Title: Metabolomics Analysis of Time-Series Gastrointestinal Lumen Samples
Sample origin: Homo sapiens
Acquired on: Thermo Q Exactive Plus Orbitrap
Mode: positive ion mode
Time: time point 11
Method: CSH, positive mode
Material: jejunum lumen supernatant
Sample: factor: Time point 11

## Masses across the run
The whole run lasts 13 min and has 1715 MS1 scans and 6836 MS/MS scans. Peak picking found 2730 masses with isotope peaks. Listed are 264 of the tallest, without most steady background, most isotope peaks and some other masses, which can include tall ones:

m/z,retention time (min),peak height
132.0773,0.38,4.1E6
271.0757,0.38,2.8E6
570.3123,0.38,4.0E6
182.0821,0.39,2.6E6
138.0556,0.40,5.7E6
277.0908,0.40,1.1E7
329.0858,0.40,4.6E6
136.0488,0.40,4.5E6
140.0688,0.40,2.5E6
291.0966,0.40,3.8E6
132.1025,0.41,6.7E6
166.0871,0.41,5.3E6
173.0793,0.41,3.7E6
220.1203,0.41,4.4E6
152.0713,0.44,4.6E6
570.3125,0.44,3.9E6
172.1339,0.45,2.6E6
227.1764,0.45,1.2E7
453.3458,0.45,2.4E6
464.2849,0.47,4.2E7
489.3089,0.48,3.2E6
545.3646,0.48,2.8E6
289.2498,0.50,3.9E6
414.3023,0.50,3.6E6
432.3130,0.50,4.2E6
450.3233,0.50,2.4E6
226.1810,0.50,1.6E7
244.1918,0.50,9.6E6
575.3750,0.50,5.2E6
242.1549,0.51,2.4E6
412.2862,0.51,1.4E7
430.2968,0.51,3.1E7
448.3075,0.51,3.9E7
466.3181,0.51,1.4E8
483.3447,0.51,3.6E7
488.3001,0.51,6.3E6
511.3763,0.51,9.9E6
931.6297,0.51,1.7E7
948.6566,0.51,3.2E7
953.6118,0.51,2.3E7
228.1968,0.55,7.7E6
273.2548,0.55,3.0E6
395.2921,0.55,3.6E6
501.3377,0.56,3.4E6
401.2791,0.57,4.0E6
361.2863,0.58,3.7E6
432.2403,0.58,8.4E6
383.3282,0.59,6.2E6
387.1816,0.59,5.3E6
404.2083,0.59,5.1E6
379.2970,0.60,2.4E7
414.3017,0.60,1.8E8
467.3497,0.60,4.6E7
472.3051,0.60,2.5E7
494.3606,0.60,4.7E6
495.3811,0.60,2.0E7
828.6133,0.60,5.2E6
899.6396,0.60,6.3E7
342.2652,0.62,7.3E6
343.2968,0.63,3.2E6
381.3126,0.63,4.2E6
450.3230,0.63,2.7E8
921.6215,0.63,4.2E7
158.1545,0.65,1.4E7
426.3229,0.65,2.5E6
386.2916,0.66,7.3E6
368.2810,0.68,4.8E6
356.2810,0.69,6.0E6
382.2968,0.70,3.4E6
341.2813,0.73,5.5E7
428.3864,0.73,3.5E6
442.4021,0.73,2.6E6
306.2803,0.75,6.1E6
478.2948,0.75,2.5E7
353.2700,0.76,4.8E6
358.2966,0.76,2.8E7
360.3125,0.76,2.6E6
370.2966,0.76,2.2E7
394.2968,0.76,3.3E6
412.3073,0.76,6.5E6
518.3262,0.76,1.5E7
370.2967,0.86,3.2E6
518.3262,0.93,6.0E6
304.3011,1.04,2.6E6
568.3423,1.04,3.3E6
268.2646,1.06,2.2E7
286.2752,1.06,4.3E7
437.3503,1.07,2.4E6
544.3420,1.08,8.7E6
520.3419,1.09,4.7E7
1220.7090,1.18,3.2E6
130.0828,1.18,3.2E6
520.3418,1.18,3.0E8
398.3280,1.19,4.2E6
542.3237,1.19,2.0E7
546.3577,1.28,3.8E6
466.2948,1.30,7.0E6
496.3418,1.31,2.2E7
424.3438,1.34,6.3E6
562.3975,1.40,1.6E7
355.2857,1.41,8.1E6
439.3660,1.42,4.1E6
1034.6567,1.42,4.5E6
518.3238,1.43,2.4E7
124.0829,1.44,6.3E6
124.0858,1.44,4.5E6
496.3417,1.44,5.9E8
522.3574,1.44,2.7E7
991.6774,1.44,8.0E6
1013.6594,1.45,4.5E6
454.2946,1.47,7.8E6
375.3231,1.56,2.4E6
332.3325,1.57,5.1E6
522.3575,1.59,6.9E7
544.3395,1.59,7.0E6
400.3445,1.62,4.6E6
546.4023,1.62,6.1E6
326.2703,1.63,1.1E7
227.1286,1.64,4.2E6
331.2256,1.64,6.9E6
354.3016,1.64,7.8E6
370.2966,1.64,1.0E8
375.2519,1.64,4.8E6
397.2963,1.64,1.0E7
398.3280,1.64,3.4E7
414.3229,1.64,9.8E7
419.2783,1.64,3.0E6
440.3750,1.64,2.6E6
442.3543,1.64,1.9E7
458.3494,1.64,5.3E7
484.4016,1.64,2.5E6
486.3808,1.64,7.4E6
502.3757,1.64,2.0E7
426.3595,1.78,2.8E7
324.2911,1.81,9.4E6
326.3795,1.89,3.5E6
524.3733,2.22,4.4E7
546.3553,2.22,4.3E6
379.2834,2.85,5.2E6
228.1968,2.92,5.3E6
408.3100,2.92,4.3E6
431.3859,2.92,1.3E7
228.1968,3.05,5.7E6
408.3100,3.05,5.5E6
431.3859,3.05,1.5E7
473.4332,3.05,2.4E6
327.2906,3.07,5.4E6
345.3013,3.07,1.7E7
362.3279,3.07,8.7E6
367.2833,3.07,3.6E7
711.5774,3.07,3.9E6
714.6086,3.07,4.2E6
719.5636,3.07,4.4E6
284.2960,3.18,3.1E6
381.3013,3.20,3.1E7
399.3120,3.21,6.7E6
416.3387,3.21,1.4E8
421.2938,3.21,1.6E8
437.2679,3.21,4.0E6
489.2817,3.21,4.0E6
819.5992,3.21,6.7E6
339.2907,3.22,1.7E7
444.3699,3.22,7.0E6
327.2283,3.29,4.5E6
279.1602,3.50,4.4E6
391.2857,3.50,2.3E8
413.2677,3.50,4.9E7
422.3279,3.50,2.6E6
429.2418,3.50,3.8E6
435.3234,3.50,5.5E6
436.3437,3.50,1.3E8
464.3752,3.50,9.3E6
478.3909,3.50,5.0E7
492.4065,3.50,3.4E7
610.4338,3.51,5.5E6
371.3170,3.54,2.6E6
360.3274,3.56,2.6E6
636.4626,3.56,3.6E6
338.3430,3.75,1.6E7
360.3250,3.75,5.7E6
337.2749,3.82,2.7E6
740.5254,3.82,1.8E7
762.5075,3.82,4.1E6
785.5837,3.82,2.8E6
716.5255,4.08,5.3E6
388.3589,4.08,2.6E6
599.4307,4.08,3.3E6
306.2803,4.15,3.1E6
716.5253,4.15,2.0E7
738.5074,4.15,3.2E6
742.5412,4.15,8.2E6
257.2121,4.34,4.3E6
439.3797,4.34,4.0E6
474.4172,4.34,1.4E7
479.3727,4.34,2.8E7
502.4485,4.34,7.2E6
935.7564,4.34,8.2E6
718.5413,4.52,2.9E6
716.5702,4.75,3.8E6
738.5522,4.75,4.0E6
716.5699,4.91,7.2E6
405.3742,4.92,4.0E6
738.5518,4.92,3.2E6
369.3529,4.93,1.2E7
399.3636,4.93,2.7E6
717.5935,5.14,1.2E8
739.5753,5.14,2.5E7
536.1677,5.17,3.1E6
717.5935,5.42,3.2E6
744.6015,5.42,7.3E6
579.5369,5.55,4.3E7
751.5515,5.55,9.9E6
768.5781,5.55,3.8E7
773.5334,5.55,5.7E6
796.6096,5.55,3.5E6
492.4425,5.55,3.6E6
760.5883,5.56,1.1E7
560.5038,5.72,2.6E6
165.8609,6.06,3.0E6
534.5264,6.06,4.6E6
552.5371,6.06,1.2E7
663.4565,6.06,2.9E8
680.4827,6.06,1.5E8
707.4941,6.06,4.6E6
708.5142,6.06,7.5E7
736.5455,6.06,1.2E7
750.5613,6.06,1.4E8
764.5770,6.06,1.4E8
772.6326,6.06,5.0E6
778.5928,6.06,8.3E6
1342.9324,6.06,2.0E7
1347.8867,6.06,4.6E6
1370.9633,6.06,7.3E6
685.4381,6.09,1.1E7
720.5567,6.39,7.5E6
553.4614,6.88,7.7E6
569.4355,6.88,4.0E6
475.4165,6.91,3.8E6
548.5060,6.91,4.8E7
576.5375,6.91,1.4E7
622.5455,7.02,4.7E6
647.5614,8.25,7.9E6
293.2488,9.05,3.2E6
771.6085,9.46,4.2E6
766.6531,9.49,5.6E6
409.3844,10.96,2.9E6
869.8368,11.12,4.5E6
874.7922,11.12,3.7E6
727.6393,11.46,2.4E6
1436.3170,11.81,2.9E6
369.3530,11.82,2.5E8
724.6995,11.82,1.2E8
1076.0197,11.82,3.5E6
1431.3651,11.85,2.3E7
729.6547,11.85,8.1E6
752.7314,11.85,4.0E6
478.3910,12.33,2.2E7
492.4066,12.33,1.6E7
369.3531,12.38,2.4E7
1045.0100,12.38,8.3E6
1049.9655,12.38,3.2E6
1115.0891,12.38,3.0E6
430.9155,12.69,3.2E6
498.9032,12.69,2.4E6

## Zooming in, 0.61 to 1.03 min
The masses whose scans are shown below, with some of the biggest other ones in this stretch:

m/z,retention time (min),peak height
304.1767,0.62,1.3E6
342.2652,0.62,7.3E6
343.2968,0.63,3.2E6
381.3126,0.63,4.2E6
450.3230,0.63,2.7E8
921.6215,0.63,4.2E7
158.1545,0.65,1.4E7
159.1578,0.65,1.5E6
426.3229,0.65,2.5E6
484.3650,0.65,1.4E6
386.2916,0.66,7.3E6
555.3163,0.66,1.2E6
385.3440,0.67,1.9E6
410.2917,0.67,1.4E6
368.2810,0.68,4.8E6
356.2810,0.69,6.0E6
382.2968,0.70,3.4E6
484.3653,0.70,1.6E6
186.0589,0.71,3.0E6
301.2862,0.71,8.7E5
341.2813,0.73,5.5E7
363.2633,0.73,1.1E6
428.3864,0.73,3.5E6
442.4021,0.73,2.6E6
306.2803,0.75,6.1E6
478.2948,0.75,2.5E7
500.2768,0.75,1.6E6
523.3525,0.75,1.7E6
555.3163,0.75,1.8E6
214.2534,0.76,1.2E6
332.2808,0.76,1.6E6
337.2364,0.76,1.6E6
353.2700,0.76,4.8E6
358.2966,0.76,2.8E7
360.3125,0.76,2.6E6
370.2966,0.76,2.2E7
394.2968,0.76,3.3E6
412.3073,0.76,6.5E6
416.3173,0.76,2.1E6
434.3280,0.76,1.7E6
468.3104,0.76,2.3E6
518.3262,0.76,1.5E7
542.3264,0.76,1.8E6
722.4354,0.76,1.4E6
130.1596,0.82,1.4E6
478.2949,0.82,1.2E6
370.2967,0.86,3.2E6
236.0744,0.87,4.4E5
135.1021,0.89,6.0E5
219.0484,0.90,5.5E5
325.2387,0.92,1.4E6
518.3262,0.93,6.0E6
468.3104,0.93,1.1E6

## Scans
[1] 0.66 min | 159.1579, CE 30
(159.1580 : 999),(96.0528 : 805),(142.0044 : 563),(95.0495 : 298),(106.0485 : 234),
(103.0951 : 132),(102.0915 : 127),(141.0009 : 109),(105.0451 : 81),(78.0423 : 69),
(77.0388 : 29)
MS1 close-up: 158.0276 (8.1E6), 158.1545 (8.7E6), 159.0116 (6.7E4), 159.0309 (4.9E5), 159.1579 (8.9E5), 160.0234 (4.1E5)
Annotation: Tentative composition C9H20NO+. What was isolated is the M+1 isotope of that ion.

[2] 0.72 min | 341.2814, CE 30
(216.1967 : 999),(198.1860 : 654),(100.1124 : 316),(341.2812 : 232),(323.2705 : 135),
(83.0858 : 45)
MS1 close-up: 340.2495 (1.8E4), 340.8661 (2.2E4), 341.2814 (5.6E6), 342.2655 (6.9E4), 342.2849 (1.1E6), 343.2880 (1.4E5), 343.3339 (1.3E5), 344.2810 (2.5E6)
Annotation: CUDA (internal standard), C19H36N2O3, [M+H]+, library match (level 2). SMILES O=C(O)CCCCCCCCCCCN=C(O)NC1CCCCC1 Branching and double-bond position are not determined by this spectrum. Belongs to Lipids and lipid-like molecules > Fatty Acyls.
Annotated peaks:
  83.0858 = C6H11+
  100.1124 = C6H14N+
  198.1860 = C12H24NO+
  216.1967 = C12H26NO2+
  323.2705 = C19H35N2O2+ (loss of H2O)
  341.2812 = C19H37N2O3+ precursor

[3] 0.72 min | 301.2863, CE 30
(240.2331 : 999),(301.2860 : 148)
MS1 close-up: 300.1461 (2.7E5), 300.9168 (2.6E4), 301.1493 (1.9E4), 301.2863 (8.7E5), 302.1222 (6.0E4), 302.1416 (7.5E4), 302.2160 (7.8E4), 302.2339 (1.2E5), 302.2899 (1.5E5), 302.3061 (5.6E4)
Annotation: Tentative composition C17H37N2O2+. (p = 0.72).
Ranked candidates for C17H36N2O2 [M+H]+:
  lauramidopropyl dimethylamine oxide, CCCCCCCCCCCC(=O)NCCC[N+](C)(C)[O-] 18%
  other 82%
Annotated peaks:
  240.2331 = C15H30NO+ (loss of C2H7NO)
  301.2860 = C17H37N2O2+ precursor

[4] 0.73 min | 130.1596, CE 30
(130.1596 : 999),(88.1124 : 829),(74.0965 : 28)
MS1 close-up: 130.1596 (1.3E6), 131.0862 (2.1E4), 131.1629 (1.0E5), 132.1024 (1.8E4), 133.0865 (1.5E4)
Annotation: Ion formula C8H20N+; adduct and structure open. (p = 1.00). Likely class: Organonitrogen compounds.
Annotated peaks:
  88.1124 = C5H14N+ (loss of C3H6)
  130.1596 = C8H20N+ precursor

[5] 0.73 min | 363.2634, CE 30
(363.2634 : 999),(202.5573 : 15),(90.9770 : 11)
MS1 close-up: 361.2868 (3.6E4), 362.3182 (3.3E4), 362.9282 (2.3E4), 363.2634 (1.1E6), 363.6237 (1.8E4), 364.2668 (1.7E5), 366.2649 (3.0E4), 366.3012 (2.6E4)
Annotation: Comes out with scan 2, and together they fit one molecule, C19H36N2O3, as [M+H]+ there and [M+Na]+ here. That would make the ion C19H36N2NaO3+.

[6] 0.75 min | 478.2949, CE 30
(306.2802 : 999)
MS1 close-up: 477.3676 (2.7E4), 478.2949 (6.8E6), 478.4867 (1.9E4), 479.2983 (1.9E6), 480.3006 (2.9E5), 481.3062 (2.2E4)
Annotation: [M+H]+ of C23H44NO7P; a weak lead is GP-NAE 18:2, CCCCCC=CCC=CCCCCCCCC(=O)NCCOP(=O)(O)OCC(O)CO or something close to it. (p = 0.67). Likely class: Glycerophospholipids.
Annotated peaks:
  306.2802 = C20H36NO+

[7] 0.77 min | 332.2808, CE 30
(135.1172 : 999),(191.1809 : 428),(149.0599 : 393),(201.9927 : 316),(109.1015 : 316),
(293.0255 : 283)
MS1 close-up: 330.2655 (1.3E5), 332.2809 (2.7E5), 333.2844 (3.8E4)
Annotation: Tentative composition C18H38NO4+.

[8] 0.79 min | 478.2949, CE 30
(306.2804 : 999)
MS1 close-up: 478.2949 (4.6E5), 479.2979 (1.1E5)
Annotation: [M+H]+ of C23H44NO7P; a weak lead is GP-NAE 18:2, CCCCCC=CCC=CCCCCCCCC(=O)NCCOP(=O)(O)OCC(O)CO or something close to it. (p = 0.51). Likely class: Glycerophospholipids.
Ranked candidates for C23H44NO7P [M+H]+:
  GP-NAE 18:2, CCCCCC=CCC=CCCCCCCCC(=O)NCCOP(=O)(O)OCC(O)CO 40%
  other 60%
Annotated peaks:
  306.2804 = C20H36NO+

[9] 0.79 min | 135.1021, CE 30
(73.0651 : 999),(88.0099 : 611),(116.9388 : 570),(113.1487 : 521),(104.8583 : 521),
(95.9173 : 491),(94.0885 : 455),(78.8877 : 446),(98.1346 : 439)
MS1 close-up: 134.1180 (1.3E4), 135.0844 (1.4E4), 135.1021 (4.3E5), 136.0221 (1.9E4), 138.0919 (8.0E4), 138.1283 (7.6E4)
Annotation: C6H15O3+; most likely C6H14O3 as [M+H]+. No structure assigned. Much of the strong signal is not assigned to this ion.

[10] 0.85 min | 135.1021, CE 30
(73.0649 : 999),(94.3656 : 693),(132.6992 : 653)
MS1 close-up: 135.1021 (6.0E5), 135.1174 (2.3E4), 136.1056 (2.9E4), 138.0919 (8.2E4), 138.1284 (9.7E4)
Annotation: Ion formula C6H15O3+; adduct and structure open. A better scan would help confirm this. Much of the strong signal is not assigned to this ion.

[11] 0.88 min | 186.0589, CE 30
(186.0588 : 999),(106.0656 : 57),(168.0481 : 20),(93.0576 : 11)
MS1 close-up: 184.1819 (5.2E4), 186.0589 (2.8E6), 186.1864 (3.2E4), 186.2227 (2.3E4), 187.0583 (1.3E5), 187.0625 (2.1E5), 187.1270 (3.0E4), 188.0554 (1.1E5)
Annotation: Tentative composition C8H12NO2S+. This spectrum alone may not be enough to confirm it. (p = 0.82).
Annotated peaks:
  93.0576 = C6H7N+•
  106.0656 = C7H8N+ (loss of CH4O2S)
  168.0481 = C8H10NOS+ (loss of H2O)
  186.0588 = C8H12NO2S+ precursor

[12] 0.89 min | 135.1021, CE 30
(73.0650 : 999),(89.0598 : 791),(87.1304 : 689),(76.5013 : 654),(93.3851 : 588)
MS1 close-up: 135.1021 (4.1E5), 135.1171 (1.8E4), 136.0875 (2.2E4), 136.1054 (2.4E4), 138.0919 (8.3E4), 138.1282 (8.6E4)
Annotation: [M+H]+ of C6H14O3; a weak lead is 2-(2-Ethoxyethoxy)ethanol, CCOCCOCCO or something close to it. Much of the strong signal is not assigned to this ion.

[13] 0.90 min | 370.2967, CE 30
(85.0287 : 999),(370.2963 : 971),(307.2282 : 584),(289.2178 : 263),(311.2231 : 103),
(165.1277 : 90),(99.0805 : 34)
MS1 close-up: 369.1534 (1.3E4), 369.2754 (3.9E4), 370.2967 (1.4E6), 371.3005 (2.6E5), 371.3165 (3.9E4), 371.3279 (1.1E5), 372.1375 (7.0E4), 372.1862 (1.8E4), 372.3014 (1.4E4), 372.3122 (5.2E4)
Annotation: [M+H]+ of CAR 14:1, C21H39NO4 (rule-based lipid annotation).
Annotated peaks:
  85.0287 = C4H5O2+
  165.1277 = C11H17O+
  289.2178 = C19H29O2+
  307.2282 = C19H31O3+
  311.2231 = C18H31O4+ (loss of C3H9N)
  370.2963 = C21H40NO4+ precursor

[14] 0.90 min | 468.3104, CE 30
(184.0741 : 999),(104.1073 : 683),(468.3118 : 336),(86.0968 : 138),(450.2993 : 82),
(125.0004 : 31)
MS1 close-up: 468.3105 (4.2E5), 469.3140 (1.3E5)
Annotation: [M+H]+ of LPC 14:0, C22H46NO7P (rule-based lipid annotation).
Annotated peaks:
  86.0968 = C5H12N+
  104.1073 = C5H14NO+
  184.0741 = C5H15NO4P+
  450.2993 = C22H45NO6P+ (loss of H2O)
  468.3118 = C22H47NO7P+ precursor

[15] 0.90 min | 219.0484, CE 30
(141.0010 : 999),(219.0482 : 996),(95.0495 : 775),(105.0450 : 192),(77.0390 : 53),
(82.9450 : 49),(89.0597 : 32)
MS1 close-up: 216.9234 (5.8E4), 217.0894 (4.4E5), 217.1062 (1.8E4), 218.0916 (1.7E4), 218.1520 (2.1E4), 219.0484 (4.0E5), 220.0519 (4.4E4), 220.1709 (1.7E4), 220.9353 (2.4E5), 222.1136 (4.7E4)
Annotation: Ion formula C12H11O2S+; adduct and structure open. (p = 1.00). Likely class: Benzene and substituted derivatives.
Annotated peaks:
  77.0390 = C6H5+
  95.0495 = C6H7O+
  141.0010 = C6H5O2S+ (loss of C6H6)
  219.0482 = C12H11O2S+ precursor

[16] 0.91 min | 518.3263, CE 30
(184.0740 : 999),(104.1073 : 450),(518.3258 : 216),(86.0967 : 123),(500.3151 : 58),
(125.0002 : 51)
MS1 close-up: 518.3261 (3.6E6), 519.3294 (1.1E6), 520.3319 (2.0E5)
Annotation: Level 3: LPC 18:3 | C26H48NO7P | [M+H]+.
Annotated peaks:
  86.0967 = C5H12N+
  104.1073 = C5H14NO+
  125.0002 = C2H6O4P+
  184.0740 = C5H15NO4P+
  500.3151 = C26H47NO6P+ (loss of H2O)
  518.3258 = C26H49NO7P+ precursor

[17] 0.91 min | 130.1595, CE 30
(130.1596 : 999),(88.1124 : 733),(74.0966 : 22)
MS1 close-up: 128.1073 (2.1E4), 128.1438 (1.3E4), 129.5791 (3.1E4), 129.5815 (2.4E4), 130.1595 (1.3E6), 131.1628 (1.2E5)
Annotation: Ion formula C8H20N+; adduct and structure open. (p = 1.00). Likely class: Organonitrogen compounds.
Annotated peaks:
  88.1124 = C5H14N+ (loss of C3H6)
  130.1596 = C8H20N+ precursor

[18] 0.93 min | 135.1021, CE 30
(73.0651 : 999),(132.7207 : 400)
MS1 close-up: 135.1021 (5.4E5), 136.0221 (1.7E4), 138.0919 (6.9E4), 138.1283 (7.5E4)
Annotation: [M+H]+ of C6H14O3, probably 2-(2-Ethoxyethoxy)ethanol, CCOCCOCCO. (p = 0.76). Likely class: Organooxygen compounds. A better scan would help confirm this.
Ranked candidates for C6H14O3 [M+H]+:
  2-(2-Ethoxyethoxy)ethanol, CCOCCOCCO 76%
  other 24%
Annotated peaks:
  73.0651 = C4H9O+ (loss of C2H6O2)

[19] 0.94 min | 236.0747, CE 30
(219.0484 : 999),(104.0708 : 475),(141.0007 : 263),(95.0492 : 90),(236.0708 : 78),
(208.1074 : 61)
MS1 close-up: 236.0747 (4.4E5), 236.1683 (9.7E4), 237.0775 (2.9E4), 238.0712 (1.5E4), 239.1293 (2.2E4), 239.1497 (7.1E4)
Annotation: Tentative composition C12H14NO2S+. A better scan would help confirm this. (p = 0.82).
Annotated peaks:
  95.0492 = C6H7O+
  141.0007 = C6H5O2S+ (loss of C6H9N)
  219.0484 = C12H11O2S+ (loss of NH3)

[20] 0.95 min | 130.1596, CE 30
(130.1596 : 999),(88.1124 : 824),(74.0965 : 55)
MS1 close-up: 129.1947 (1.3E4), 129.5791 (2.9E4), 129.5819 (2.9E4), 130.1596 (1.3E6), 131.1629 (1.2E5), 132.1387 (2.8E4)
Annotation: Ion formula C8H20N+; adduct and structure open. (p = 1.00). Likely class: Organonitrogen compounds.
Annotated peaks:
  74.0965 = C4H12N+ (loss of C4H8)
  88.1124 = C5H14N+ (loss of C3H6)
  130.1596 = C8H20N+ precursor

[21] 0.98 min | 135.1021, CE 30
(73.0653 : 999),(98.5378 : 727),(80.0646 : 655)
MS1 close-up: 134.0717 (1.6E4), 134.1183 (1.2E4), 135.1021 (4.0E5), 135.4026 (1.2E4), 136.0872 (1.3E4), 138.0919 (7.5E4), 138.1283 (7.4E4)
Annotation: Ion formula C6H15O3+; adduct and structure open. A better scan would help confirm this.

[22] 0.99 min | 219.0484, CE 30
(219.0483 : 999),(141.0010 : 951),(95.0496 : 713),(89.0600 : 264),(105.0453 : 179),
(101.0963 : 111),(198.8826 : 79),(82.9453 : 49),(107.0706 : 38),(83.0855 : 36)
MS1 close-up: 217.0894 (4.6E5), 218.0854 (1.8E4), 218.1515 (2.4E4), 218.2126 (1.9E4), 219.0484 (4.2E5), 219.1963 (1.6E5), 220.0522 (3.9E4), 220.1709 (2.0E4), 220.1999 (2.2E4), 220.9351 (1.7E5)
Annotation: [M+H]+ of C12H10O2S, probably Diphenylsulfone, O=S(=O)(c1ccccc1)c1ccccc1. (p = 0.87). Likely class: Benzene and substituted derivatives.
Ranked candidates for C12H10O2S [M+H]+:
  Diphenylsulfone, O=S(=O)(c1ccccc1)c1ccccc1 87%
  other 13%
Annotated peaks:
  95.0496 = C6H7O+
  141.0010 = C6H5O2S+ (loss of C6H6)
  219.0483 = C12H11O2S+ precursor

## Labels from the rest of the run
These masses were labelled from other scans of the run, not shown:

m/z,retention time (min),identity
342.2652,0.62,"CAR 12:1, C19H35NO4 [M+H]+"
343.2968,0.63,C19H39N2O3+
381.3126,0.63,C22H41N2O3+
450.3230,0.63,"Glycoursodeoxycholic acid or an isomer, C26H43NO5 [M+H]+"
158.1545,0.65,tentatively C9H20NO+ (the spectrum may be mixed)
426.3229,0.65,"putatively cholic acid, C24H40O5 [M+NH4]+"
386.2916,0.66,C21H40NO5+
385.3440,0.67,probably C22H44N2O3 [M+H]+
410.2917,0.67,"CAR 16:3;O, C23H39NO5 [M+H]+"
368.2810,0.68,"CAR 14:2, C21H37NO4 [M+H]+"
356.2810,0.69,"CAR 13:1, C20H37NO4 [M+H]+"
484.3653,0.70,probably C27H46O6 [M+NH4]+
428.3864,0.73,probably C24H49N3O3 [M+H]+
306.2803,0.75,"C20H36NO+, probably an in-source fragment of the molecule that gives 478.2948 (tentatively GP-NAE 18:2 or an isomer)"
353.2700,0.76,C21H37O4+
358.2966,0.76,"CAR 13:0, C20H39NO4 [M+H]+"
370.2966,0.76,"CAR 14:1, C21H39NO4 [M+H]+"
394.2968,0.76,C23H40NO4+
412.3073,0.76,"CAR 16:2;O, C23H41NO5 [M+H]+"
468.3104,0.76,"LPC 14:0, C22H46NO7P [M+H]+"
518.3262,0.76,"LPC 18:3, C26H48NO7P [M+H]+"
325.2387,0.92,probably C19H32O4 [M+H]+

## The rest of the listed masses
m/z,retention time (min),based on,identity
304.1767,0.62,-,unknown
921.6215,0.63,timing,probably [2M+Na]+ of the molecule that gives 450.3230 (Glycoursodeoxycholic acid or an isomer)
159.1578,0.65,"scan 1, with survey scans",probably an isotope peak of 158.1545
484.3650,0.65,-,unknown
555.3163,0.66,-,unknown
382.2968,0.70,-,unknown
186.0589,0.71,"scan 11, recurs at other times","tentatively C8H12NO2S+ (perhaps background, or a peak's tail)"
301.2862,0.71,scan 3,tentatively C17H37N2O2+
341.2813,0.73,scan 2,"putatively CUDA (internal standard) or an isomer, C19H36N2O3 [M+H]+, often an added standard"
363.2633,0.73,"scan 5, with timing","probably [M+Na]+ of the molecule that gives 341.2813 (putatively CUDA (internal standard) or an isomer), often an added standard"
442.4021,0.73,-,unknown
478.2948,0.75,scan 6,"tentatively GP-NAE 18:2 or an isomer, C23H44NO7P [M+H]+"
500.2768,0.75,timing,probably [M+Na]+ of the molecule that gives 478.2948 (tentatively GP-NAE 18:2 or an isomer)
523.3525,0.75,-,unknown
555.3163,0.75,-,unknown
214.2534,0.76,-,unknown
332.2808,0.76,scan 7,tentatively C18H38NO4+
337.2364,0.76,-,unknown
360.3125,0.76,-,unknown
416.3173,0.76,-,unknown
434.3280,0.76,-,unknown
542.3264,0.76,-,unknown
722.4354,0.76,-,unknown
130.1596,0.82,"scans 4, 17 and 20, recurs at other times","C8H20N+ (perhaps background, or a peak's tail)"
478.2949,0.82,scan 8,"tentatively GP-NAE 18:2 or an isomer, C23H44NO7P [M+H]+"
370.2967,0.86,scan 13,"CAR 14:1, C21H39NO4 [M+H]+"
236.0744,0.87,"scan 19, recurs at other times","tentatively C12H14NO2S+ (perhaps background, or a peak's tail)"
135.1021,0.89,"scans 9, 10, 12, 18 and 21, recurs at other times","likely 2-(2-Ethoxyethoxy)ethanol, C6H14O3 [M+H]+, usually a lab contaminant (perhaps background, or a peak's tail)"
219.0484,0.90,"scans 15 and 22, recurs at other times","likely Diphenylsulfone, C12H10O2S [M+H]+, usually a lab contaminant (perhaps background, or a peak's tail)"
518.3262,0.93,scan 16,"LPC 18:3, C26H48NO7P [M+H]+"
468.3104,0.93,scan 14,"LPC 14:0, C22H46NO7P [M+H]+"

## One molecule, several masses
- At 0.63 min, 2 masses probably come from one molecule, Glycoursodeoxycholic acid or an isomer (C26H43NO5): 450.3230 [M+H]+ and 921.6215 [2M+Na]+.
- At 0.73 min, 2 masses probably come from one molecule, putatively CUDA (internal standard) or an isomer (C19H36N2O3), often an added standard: 341.2813 [M+H]+ and 363.2633 [M+Na]+.
- At 0.75 min, 3 masses probably come from one molecule, tentatively GP-NAE 18:2 or an isomer (C23H44NO7P): 478.2948 [M+H]+, 500.2768 [M+Na]+ and 306.2803 fragment.